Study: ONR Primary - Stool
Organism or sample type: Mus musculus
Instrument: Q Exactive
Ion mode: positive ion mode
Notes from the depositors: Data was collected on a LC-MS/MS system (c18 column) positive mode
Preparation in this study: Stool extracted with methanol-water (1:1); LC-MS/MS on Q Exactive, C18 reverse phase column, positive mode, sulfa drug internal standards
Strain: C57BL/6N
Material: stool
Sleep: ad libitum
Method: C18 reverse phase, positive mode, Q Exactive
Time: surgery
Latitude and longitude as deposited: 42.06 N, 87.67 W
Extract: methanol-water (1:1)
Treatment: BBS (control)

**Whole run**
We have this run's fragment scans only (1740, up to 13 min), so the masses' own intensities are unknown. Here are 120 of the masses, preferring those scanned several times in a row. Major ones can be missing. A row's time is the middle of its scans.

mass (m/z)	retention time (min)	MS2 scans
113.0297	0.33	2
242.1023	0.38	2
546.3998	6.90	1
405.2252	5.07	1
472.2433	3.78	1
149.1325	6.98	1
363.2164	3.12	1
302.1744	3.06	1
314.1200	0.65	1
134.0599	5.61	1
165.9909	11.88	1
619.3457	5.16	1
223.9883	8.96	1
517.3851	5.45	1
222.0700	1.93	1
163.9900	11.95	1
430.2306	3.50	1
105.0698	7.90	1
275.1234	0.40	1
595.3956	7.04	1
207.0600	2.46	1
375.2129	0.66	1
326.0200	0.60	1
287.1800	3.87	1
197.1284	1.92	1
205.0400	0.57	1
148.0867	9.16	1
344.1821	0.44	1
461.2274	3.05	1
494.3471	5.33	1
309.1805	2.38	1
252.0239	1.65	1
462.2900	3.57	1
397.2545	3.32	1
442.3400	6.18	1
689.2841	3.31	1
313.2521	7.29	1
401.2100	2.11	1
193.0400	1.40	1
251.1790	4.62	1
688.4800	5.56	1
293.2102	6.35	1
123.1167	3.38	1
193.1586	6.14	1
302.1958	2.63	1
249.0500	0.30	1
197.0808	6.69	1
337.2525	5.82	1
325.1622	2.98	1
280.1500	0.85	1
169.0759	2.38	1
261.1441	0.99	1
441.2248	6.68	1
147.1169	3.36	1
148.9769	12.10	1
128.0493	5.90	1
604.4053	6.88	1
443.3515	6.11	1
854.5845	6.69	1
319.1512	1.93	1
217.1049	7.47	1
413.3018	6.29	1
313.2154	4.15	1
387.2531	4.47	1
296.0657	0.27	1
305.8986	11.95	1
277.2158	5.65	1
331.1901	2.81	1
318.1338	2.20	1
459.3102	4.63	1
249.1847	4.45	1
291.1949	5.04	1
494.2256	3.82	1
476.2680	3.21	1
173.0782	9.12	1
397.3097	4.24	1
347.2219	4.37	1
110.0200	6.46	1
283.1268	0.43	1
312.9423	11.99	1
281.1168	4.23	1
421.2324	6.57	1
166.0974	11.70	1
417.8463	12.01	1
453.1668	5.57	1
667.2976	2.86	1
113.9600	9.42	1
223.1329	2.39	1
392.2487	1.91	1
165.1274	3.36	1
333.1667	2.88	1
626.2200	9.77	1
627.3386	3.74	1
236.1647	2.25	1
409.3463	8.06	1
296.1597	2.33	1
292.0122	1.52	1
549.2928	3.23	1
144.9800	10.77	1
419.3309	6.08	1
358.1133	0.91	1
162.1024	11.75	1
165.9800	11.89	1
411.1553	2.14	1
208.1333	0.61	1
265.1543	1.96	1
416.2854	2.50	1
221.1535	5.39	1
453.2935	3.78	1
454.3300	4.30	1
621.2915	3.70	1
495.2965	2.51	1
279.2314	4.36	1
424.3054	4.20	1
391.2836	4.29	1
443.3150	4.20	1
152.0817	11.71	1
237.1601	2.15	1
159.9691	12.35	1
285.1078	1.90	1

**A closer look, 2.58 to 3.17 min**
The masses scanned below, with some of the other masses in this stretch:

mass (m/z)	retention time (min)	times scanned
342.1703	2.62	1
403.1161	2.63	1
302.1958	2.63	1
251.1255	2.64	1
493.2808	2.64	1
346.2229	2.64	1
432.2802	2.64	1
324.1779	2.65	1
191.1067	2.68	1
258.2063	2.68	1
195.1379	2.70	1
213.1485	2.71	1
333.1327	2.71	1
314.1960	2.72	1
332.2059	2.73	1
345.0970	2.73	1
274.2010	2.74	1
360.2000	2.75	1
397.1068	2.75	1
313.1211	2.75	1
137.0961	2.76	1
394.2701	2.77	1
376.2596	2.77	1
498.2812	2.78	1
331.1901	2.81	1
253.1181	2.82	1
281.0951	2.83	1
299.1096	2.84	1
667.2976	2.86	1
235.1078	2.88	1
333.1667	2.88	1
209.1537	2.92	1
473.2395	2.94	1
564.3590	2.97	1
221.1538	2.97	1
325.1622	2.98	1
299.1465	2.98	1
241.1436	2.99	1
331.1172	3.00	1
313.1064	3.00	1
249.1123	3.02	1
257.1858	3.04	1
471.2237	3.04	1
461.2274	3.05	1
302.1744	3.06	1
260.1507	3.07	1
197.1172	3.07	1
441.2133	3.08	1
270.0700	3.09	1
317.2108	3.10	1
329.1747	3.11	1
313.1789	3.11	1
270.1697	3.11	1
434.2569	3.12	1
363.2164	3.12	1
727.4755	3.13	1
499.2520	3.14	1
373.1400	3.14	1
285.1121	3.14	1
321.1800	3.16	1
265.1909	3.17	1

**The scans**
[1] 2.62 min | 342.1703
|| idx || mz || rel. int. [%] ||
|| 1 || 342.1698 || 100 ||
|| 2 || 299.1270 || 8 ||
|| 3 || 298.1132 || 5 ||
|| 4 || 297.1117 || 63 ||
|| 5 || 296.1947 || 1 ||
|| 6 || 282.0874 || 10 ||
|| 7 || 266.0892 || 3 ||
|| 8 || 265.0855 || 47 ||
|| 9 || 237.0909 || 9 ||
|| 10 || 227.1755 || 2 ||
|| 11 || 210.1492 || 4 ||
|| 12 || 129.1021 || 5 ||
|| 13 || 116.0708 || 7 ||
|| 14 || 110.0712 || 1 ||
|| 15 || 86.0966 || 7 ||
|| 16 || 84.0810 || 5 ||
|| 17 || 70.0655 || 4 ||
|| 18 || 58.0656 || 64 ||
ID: The ion is C20H24NO4+. (p = 1.00). Class: Aporphines.
Peaks: 58.0656: C3H8N+; 70.0655: C4H8N+; 84.0810: C5H10N+; 86.0966: C5H12N+; 116.0708: C5H10NO2+; 210.1492: C12H20NO2+; 237.0909: C16H13O2+; 265.0855: C17H13O3+; 297.1117: C18H17O4+ (C2H7N lost); 299.1270: C18H19O4+ (C2H5N lost); 342.1698: C20H24NO4+ (precursor)

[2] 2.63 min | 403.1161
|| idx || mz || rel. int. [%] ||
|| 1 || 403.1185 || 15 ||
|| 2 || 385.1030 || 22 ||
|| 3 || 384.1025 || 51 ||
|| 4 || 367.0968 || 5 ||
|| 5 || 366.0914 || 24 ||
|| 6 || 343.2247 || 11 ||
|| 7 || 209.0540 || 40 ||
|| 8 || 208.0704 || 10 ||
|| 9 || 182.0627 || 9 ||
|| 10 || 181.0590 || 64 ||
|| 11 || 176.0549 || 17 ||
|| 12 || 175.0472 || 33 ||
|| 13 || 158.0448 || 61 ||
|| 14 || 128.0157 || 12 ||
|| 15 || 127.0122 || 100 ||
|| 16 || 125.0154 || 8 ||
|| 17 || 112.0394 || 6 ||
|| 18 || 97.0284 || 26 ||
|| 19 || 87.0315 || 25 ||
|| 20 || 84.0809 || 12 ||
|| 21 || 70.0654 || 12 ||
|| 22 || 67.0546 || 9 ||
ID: By mass alone: 158.0448 C6H8NO4+, 112.0394 C5H6NO2+, 97.0284 C5H5O2+, 84.0809 C5H10N+, 70.0654 C4H8N+, 67.0546 C5H7+.

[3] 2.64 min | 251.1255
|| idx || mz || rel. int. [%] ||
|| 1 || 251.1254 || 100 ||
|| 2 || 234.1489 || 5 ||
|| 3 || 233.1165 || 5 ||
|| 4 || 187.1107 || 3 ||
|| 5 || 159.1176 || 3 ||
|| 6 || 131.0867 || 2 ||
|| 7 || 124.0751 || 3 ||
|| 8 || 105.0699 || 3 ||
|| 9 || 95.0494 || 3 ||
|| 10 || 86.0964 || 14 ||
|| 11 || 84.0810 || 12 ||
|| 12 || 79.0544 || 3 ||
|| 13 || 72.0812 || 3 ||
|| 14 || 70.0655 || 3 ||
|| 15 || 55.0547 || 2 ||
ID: Losses from the precursor: CH2O2 + H2O to 187.1107. By mass alone: 95.0494 C6H7O+, 86.0964 C5H12N+, 84.0810 C5H10N+, 79.0544 C6H7+, 72.0812 C4H10N+, 70.0655 C4H8N+, 55.0547 C4H7+. Possible markers: 86.0964 (leucine or isoleucine immonium), 84.0810 (lysine or pipecolate immonium), 70.0655 (proline immonium).

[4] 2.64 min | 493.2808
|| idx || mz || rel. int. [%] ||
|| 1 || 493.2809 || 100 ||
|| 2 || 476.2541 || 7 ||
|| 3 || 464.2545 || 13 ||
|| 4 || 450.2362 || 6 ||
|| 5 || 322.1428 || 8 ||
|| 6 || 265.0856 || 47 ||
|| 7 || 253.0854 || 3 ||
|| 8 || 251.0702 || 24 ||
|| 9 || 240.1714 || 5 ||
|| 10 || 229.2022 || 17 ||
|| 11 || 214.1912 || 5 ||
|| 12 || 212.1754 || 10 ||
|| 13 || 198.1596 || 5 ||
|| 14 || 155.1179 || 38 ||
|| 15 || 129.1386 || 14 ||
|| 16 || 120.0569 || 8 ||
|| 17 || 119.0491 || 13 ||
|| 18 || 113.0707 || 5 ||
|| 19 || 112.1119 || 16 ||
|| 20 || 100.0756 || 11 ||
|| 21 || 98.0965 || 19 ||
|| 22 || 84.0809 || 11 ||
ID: Tentatively O=C1C2c3cc(ccc3OC2c2ccc(O)cc2)C2CC(O)=NCCCN1CCCCNCCCN2 or a related isomer (C28H36N4O4, [M+H]+). (p = 0.51).
Possible structures for C28H36N4O4 [M+H]+ (probability): 37% O=C1C2c3cc(ccc3OC2c2ccc(O)cc2)C2CC(O)=NCCCN1CCCCNCCCN2; 6% O=C1CC2NCCCNCCCCN(CCCN1)C(=O)C=Cc1ccc(O)c(c1)Oc1ccc2cc1; 4% O=C1CC2NCCCCNCCCN(CCCN1)C(=O)C1c3cc2ccc3OC1c1ccc(O)cc1; 4% O=C1CC2NCCCNCCCCN(CCCN1)C(=O)C1c3c(cccc32)OC1c1ccc(O)cc1; 49% other
Peaks: 84.0809: C5H10N+; 98.0965: C6H12N+; 100.0756: C5H10NO+; 112.1119: C7H14N+; 113.0707: C5H9N2O+; 119.0491: C8H7O+; 120.0569: C8H8O+•; 129.1386: C7H17N2+; 155.1179: C8H15N2O+; 198.1596: C10H20N3O+; 212.1754: C11H22N3O+; 214.1912: C11H24N3O+; 229.2022: C11H25N4O+; 240.1714: C12H22N3O2+; 251.0702: C16H11O3+; 253.0854: C16H13O3+; 265.0856: C17H13O3+; 322.1428: C20H20NO3+; 464.2545: C27H34N3O4+ (CH3N lost); 476.2541: C28H34N3O4+ (NH3 lost); 493.2809: C28H37N4O4+ (precursor)

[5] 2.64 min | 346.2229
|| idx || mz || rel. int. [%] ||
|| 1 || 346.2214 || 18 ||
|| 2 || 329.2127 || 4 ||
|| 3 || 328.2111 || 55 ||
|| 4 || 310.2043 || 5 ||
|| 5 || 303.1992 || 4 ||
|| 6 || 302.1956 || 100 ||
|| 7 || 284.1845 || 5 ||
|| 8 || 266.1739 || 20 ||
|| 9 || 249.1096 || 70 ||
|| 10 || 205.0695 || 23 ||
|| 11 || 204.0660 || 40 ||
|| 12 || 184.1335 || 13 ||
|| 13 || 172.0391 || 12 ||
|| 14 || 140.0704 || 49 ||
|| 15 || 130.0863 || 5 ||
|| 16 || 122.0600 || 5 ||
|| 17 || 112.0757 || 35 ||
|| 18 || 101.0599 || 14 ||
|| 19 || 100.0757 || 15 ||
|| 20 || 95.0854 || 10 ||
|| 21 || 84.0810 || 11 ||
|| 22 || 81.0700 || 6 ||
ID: Best ion formula, uncertain: C17H32NO6+. This scan alone may not settle the call. (p = 0.59).
Peaks: 81.0700: C6H9+; 84.0810: C5H10N+; 95.0854: C7H11+; 100.0757: C5H10NO+; 101.0599: C5H9O2+; 112.0757: C6H10NO+; 122.0600: C7H8NO+; 130.0863: C6H12NO2+; 140.0704: C7H10NO2+; 184.1335: C10H18NO2+; 284.1845: C15H26NO4+ (C2H6O2 lost); 302.1956: C15H28NO5+ (C2H4O lost); 328.2111: C17H30NO5+ (H2O lost); 346.2214: C17H32NO6+ (precursor)

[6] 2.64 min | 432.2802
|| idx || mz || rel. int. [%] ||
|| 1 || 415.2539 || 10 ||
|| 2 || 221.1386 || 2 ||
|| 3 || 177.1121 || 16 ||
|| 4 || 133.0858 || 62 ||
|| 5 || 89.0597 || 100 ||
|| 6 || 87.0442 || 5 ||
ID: Likely Nonaethylene glycol, OCCOCCOCCOCCOCCOCCOCCOCCOCCO (C18H38O10, [M+NH4]+). (p = 0.88). Class: Organooxygen compounds.
Possible structures for C18H38O10 [M+NH4]+ (probability): 88% Nonaethylene glycol, OCCOCCOCCOCCOCCOCCOCCOCCOCCO; 12% other
Peaks: 87.0442: C4H7O2+; 89.0597: C4H9O2+ from *CCOCCO; 133.0858: C6H13O3+ from *CCOCCOCCO; 177.1121: C8H17O4+ from *CCOCCOCCOCCO; 415.2539: C18H39O10+ (NH3 lost)

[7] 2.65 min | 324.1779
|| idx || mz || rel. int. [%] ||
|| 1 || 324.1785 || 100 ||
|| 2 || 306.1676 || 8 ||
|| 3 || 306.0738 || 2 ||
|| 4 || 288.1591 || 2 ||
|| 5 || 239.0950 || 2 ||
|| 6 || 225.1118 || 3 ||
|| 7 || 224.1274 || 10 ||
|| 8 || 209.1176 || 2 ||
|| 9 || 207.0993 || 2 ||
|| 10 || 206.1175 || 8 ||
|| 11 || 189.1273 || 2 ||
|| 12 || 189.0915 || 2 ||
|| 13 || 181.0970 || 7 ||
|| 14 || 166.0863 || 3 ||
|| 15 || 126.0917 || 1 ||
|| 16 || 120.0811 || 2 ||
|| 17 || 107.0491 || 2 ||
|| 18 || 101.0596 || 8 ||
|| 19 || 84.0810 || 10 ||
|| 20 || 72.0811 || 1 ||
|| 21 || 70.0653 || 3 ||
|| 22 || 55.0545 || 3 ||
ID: Best ion formula, uncertain: C15H27NNaO5+. This scan alone may not settle the call. (p = 0.78).
Peaks: 55.0545: C4H7+; 70.0653: C4H8N+; 72.0811: C4H10N+; 84.0810: C5H10N+; 101.0596: C5H9O2+; 107.0491: C7H7O+; 120.0811: C8H10N+; 126.0917: C7H12NO+; 166.0863: C9H12NO2+; 189.0915: C12H13O2+; 189.1273: C13H17O+; 206.1175: C12H16NO2+; 207.0993: C10H16NaO3+; 209.1176: C12H17O3+; 224.1274: C12H18NO3+; 225.1118: C12H17O4+; 306.1676: C15H25NNaO4+ (H2O lost); 324.1785: C15H27NNaO5+ (precursor)

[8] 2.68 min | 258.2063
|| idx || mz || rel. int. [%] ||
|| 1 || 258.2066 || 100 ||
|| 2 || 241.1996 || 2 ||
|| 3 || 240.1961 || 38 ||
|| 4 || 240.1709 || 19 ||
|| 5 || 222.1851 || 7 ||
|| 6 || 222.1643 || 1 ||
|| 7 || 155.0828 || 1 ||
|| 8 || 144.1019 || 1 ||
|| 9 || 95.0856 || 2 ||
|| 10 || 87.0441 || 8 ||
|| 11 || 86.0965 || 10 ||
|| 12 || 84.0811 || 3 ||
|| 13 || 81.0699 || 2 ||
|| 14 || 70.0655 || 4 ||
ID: Ion C14H28NO3+, likely [M+H]+ of C14H27NO3; structure open. (p = 0.72).
Possible structures for C14H27NO3 [M+H]+ (probability): 13% CC1NC(CCCCCCCC(=O)O)CCC1O; 87% other
Peaks: 70.0655: C4H8N+; 81.0699: C6H9+; 84.0811: C5H10N+; 86.0965: C5H12N+; 87.0441: C4H7O2+; 95.0856: C7H11+; 222.1851: C14H24NO+ (2 H2O lost); 240.1961: C14H26NO2+ (H2O lost); 258.2066: C14H28NO3+ (precursor)

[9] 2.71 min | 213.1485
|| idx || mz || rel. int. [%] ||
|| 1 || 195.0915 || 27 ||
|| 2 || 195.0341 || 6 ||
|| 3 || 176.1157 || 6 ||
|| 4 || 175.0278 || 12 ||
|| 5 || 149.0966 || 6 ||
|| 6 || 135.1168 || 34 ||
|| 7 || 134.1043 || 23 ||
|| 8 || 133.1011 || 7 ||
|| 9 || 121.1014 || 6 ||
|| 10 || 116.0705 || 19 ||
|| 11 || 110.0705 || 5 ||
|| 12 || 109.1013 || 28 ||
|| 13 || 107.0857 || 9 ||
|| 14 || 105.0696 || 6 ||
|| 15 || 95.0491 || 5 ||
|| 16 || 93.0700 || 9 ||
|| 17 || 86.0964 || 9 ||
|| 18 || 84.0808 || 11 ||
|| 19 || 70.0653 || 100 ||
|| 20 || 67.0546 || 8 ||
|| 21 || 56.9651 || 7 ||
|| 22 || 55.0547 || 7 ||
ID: By mass alone: 135.1168 C10H15+, 121.1014 C9H13+, 109.1013 C8H13+, 107.0857 C8H11+, 93.0700 C7H9+, 67.0546 C5H7+, 55.0547 C4H7+.

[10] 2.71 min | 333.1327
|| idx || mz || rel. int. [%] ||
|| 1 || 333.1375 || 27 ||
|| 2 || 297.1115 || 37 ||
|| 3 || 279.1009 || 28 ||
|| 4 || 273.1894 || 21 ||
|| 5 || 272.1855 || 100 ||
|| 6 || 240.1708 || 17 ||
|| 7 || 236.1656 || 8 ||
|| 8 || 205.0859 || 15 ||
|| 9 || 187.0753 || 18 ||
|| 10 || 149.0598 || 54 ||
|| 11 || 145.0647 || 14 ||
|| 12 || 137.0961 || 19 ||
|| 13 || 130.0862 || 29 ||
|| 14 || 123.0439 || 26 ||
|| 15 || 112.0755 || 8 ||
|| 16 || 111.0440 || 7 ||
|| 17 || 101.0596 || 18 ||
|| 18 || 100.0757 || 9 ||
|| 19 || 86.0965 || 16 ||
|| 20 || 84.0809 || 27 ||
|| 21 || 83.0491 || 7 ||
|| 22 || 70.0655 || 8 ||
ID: Losses from the precursor: 2 H2O to 297.1115, 3 H2O to 279.1009, C6H10O4 to 187.0753. By mass alone: 137.0961 C9H13O+, 130.0862 C6H12NO2+, 123.0439 C7H7O2+, 112.0755 C6H10NO+, 111.0440 C6H7O2+, 101.0596 C5H9O2+, 100.0757 C5H10NO+, 86.0965 C5H12N+, 84.0809 C5H10N+, 83.0491 C5H7O+, 70.0655 C4H8N+. Possible markers: 86.0965 (leucine or isoleucine immonium), 84.0809 (lysine or pipecolate immonium).

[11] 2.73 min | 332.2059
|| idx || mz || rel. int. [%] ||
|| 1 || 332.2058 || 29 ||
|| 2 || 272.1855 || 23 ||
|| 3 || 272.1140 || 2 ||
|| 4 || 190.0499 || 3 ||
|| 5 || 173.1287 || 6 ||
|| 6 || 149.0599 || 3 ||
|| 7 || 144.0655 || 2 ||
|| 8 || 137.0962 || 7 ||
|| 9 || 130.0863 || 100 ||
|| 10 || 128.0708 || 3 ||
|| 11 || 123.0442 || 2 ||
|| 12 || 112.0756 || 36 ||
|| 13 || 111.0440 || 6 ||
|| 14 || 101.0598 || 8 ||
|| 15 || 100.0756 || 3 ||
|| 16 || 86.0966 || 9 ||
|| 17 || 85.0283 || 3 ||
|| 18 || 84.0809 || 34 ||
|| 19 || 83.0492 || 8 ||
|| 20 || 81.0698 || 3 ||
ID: Best ion formula, uncertain: C16H30NO6+. This scan alone may not settle the call. (p = 0.86).
Peaks: 83.0492: C5H7O+; 84.0809: C5H10N+; 86.0966: C5H12N+; 101.0598: C5H9O2+; 111.0440: C6H7O2+; 112.0756: C6H10NO+; 130.0863: C6H12NO2+; 137.0962: C9H13O+; 272.1855: C14H26NO4+ (C2H4O2 lost); 332.2058: C16H30NO6+ (precursor)

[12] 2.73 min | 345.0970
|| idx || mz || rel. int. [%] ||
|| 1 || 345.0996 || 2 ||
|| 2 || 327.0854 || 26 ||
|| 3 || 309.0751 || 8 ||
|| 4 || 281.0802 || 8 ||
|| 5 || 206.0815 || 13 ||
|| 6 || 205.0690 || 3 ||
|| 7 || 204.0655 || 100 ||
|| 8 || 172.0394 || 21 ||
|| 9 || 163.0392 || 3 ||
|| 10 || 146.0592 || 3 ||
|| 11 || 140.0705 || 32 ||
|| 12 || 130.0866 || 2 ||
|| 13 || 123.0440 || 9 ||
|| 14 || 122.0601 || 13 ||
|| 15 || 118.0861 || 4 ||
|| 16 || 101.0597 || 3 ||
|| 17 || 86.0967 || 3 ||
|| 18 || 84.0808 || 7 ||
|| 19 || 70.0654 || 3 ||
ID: By mass alone: 140.0705 C7H10NO2+, 123.0440 C7H7O2+, 122.0601 C7H8NO+, 84.0808 C5H10N+.

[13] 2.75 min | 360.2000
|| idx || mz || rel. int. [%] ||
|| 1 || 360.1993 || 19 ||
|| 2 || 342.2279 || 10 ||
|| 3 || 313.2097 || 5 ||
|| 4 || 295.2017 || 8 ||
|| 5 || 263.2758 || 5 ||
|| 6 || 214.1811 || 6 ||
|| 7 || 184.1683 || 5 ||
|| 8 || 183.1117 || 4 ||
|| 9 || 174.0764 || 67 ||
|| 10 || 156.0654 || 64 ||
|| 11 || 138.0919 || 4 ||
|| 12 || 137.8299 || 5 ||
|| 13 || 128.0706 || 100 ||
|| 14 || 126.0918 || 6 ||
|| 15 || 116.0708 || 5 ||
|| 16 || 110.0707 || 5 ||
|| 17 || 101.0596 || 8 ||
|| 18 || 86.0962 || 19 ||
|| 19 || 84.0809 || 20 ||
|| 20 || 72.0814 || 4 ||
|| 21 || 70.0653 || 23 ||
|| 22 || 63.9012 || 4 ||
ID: Ion C17H30NO7+, likely [M+H]+ of C17H29NO7; structure open. (p = 0.86).
Peaks: 70.0653: C4H8N+; 72.0814: C4H10N+; 84.0809: C5H10N+; 86.0962: C5H12N+; 101.0596: C5H9O2+; 116.0708: C5H10NO2+; 126.0918: C7H12NO+; 128.0706: C6H10NO2+; 138.0919: C8H12NO+; 156.0654: C7H10NO3+; 174.0764: C7H12NO4+; 214.1811: C12H24NO2+; 360.1993: C17H30NO7+ (precursor)

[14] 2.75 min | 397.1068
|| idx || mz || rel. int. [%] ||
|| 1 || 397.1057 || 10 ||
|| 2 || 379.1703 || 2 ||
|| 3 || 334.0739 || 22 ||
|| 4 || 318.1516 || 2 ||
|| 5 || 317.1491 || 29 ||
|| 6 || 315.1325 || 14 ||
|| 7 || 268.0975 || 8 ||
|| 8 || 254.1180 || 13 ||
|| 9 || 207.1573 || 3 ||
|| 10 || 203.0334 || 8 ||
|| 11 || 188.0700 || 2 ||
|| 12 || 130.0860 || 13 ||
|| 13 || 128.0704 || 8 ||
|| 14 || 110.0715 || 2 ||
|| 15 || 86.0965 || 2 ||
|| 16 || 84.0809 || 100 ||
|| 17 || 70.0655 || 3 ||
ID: By mass alone: 130.0860 C6H12NO2+, 128.0704 C6H10NO2+, 84.0809 C5H10N+. Possible markers: 84.0809 (lysine or pipecolate immonium). Candidate ion formulas, none certain: C17H21N2O7S+ 0.27.

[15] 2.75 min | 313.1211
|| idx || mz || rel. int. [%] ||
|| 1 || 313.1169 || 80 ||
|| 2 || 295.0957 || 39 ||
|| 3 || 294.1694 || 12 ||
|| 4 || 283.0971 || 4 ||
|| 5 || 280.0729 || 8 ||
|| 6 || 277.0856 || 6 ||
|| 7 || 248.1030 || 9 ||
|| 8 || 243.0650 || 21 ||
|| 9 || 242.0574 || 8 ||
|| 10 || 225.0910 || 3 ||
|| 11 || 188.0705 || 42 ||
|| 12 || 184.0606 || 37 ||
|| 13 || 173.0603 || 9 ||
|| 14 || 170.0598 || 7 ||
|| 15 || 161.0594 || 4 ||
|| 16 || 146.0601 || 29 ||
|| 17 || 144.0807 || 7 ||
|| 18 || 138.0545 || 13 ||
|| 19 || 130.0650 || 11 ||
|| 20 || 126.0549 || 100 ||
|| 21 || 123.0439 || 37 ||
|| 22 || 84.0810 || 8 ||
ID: By mass alone: 144.0807 C10H10N+, 130.0650 C9H8N+, 126.0549 C6H8NO2+, 123.0439 C7H7O2+, 84.0810 C5H10N+.

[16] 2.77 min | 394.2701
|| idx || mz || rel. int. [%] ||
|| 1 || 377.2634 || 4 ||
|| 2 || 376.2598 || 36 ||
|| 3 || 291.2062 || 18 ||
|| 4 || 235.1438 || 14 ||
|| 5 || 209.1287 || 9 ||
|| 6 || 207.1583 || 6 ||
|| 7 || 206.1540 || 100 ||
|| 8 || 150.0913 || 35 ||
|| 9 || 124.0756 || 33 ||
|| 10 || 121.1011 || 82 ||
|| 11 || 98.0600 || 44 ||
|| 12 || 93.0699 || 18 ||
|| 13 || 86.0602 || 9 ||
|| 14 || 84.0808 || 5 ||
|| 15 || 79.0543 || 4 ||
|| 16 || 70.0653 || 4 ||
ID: Best ion formula, uncertain: C21H36N3O4+. (p = 0.80).
Peaks: 70.0653: C4H8N+; 79.0543: C6H7+; 84.0808: C5H10N+; 86.0602: C4H8NO+; 93.0699: C7H9+; 98.0600: C5H8NO+; 121.1011: C9H13+; 124.0756: C7H10NO+; 150.0913: C9H12NO+; 206.1540: C13H20NO+; 209.1287: C11H17N2O2+; 235.1438: C13H19N2O2+; 291.2062: C17H27N2O2+; 376.2598: C21H34N3O3+ (H2O lost)

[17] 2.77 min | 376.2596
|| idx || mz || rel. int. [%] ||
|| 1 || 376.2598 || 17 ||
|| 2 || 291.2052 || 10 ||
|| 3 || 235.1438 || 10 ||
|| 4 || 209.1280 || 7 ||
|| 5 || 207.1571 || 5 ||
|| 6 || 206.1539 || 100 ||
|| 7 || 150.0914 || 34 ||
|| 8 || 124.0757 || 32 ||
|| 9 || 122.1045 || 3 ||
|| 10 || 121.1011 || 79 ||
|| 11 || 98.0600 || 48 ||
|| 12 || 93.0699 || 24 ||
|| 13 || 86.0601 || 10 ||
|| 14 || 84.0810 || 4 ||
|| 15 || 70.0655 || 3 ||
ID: Best ion formula, uncertain: C21H34N3O3+. Another ion of the same compound would help confirm this. (p = 0.76).
Peaks: 86.0601: C4H8NO+; 93.0699: C7H9+; 98.0600: C5H8NO+; 121.1011: C9H13+; 124.0757: C7H10NO+; 150.0914: C9H12NO+; 206.1539: C13H20NO+; 209.1280: C11H17N2O2+; 235.1438: C13H19N2O2+; 376.2598: C21H34N3O3+ (precursor)

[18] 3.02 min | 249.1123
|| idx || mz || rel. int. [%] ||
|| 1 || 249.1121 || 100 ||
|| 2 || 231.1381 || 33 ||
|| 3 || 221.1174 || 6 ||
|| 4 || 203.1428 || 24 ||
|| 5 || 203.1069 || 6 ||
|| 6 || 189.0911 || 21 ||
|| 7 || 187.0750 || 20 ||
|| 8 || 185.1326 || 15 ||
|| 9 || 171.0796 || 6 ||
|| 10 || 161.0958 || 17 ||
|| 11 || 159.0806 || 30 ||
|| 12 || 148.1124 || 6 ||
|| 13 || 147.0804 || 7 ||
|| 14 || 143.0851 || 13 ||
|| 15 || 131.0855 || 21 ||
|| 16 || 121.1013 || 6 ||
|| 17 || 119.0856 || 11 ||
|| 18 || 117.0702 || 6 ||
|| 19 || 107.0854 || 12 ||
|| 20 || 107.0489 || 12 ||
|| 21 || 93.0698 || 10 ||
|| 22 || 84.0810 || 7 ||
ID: Losses from the precursor: CO to 221.1174, CH2O2 to 203.1069, C2H4O2 to 189.0911, C5H8O4 to 117.0702. By mass alone: 143.0851 C11H11+, 131.0855 C10H11+, 121.1013 C9H13+, 119.0856 C9H11+, 117.0702 C9H9+, 107.0854 C8H11+, 107.0489 C7H7O+, 93.0698 C7H9+, 84.0810 C5H10N+. Possible markers: 84.0810 (lysine or pipecolate immonium).

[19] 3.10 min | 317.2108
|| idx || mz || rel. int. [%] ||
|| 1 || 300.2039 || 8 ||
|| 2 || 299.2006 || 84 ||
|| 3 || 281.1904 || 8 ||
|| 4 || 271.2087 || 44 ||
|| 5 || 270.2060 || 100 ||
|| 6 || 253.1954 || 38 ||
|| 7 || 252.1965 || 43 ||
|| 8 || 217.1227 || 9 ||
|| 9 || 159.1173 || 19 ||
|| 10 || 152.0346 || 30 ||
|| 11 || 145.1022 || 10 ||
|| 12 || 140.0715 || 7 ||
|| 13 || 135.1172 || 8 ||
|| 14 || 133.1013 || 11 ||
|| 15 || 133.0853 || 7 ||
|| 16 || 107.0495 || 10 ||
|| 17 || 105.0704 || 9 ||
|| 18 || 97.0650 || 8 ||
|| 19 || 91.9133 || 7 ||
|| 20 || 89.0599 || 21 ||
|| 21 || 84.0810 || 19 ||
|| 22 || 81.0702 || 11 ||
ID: Losses from the precursor: H2O to 299.2006, CH2O2 + H2O to 253.1954. By mass alone: 159.1173 C12H15+, 135.1172 C10H15+, 133.1013 C10H13+, 107.0495 C7H7O+, 105.0704 C8H9+, 97.0650 C6H9O+, 89.0599 C4H9O2+, 84.0810 C5H10N+, 81.0702 C6H9+. Possible markers: 89.0599 (polyethylene glycol unit), 84.0810 (lysine or pipecolate immonium).

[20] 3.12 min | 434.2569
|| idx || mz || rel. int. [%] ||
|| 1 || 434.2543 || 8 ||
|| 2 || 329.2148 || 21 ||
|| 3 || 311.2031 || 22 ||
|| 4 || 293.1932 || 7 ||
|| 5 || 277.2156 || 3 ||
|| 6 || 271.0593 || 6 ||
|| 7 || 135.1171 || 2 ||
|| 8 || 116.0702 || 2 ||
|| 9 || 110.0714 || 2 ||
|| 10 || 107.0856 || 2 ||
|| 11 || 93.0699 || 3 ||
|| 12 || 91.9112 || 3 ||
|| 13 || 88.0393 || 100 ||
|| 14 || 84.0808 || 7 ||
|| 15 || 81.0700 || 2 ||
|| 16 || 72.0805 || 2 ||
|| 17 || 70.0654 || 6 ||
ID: By mass alone: 88.0393 C3H6NO2+, 84.0808 C5H10N+, 70.0654 C4H8N+. Candidate ion formulas, none certain: C21H40NO6S+ 0.47.

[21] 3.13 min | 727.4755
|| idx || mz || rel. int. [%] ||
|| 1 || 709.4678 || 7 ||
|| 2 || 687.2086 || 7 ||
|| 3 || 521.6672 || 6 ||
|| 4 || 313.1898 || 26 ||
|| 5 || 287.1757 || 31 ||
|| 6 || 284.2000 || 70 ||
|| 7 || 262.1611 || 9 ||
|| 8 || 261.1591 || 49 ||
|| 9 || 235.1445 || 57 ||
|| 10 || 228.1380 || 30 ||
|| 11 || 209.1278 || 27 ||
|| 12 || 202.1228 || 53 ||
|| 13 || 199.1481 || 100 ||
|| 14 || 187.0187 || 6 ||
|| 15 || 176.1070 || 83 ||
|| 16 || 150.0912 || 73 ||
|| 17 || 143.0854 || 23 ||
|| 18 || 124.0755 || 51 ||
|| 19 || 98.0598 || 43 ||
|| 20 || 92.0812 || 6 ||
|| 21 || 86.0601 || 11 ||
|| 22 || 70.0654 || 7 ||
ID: By mass alone: 150.0912 C9H12NO+, 143.0854 C11H11+, 124.0755 C7H10NO+, 98.0598 C5H8NO+, 86.0601 C4H8NO+, 70.0654 C4H8N+. Candidate ion formulas, none certain: C38H67N2O11+ 0.16.

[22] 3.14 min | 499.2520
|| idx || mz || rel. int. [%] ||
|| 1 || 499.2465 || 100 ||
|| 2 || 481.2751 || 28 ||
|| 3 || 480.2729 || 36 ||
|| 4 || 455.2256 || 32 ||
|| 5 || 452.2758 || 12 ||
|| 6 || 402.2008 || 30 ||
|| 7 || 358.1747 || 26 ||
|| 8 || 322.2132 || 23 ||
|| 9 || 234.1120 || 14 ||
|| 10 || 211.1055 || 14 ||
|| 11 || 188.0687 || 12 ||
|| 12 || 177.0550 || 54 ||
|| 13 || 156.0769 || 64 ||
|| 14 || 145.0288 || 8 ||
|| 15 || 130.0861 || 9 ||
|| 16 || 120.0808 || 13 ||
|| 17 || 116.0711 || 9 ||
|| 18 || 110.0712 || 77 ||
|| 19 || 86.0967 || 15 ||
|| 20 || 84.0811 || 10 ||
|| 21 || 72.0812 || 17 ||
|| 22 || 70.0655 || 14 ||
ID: By mass alone: 156.0769 C6H10N3O2+, 130.0861 C6H12NO2+, 120.0808 C8H10N+, 116.0711 C5H10NO2+, 110.0712 C5H8N3+, 86.0967 C5H12N+, 84.0811 C5H10N+, 72.0812 C4H10N+, 70.0655 C4H8N+. Possible markers: 120.0808 (phenylalanine immonium), 110.0712 (histidine immonium), 86.0967 (leucine or isoleucine immonium).

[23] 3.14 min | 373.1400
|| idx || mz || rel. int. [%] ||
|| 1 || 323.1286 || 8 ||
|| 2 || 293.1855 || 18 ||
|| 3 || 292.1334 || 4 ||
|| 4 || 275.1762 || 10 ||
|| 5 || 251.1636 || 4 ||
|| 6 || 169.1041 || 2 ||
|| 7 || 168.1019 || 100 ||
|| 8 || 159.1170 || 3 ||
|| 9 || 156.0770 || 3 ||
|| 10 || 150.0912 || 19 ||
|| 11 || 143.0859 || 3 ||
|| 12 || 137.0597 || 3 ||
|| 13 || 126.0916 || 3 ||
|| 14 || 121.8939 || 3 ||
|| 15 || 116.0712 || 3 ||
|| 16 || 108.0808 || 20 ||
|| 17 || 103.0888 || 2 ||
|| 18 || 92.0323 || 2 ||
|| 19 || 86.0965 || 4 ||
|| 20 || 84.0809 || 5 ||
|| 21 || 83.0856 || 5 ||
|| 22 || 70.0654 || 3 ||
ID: By mass alone: 150.0912 C9H12NO+, 108.0808 C7H10N+, 84.0809 C5H10N+, 83.0856 C6H11+.

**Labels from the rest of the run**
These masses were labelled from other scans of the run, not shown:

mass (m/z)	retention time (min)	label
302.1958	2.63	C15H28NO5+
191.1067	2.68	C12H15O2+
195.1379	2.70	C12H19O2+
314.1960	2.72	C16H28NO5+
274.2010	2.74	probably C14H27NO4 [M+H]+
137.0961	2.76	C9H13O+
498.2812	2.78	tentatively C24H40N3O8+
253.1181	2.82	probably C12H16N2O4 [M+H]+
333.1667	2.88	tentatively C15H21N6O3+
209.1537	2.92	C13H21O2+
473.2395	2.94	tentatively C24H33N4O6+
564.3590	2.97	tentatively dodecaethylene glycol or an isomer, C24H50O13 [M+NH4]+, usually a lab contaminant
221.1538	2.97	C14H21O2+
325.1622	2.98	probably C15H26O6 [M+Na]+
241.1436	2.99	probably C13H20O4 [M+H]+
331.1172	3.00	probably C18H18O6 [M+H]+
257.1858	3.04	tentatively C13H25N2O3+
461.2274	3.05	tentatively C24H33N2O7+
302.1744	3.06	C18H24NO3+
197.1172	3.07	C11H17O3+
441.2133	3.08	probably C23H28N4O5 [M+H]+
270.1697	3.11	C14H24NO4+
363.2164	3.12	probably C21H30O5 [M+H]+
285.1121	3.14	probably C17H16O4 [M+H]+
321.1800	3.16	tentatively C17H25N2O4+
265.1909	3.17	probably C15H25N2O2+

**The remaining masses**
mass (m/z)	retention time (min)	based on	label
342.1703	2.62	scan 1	C20H24NO4+
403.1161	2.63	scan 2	not assigned
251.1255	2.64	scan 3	not assigned
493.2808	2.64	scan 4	tentatively O=C1C2c3cc(ccc3OC2c2ccc(O)cc2)C2CC(O)=NCCCN1CCCCNCCCN2 or an isomer, C28H36N4O4 [M+H]+
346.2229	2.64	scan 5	tentatively C17H32NO6+
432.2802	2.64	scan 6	likely Nonaethylene glycol, C18H38O10 [M+NH4]+, usually a lab contaminant
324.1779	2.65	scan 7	tentatively C15H27NNaO5+
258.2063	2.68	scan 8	probably C14H27NO3 [M+H]+
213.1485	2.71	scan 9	not assigned
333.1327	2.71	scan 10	not assigned
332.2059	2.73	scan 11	tentatively C16H30NO6+
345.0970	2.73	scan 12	not assigned
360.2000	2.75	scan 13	probably C17H29NO7 [M+H]+
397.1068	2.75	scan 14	not assigned
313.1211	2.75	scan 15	not assigned
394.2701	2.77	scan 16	tentatively C21H36N3O4+
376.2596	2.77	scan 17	tentatively C21H34N3O3+
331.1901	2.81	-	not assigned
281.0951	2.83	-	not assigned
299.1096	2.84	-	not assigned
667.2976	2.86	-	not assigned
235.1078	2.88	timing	probably [M+H-H2O]+ of the molecule that gives 253.1181 (C12H16N2O4)
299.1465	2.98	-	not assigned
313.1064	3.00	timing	probably [M+H-H2O]+ of the molecule that gives 331.1172 (C18H18O6)
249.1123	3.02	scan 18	not assigned
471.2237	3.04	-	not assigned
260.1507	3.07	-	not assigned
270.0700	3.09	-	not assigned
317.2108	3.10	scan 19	not assigned
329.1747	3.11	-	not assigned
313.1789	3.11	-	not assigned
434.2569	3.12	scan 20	not assigned
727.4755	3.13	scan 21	not assigned
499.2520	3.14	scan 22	not assigned
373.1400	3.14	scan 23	not assigned

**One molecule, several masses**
- At 2.82 min, 2 masses probably come from one molecule, C12H16N2O4: 253.1181 [M+H]+ and 235.1078 [M+H-H2O]+.
- At 3.00 min, 2 masses probably come from one molecule, C18H18O6: 331.1172 [M+H]+ and 313.1064 [M+H-H2O]+.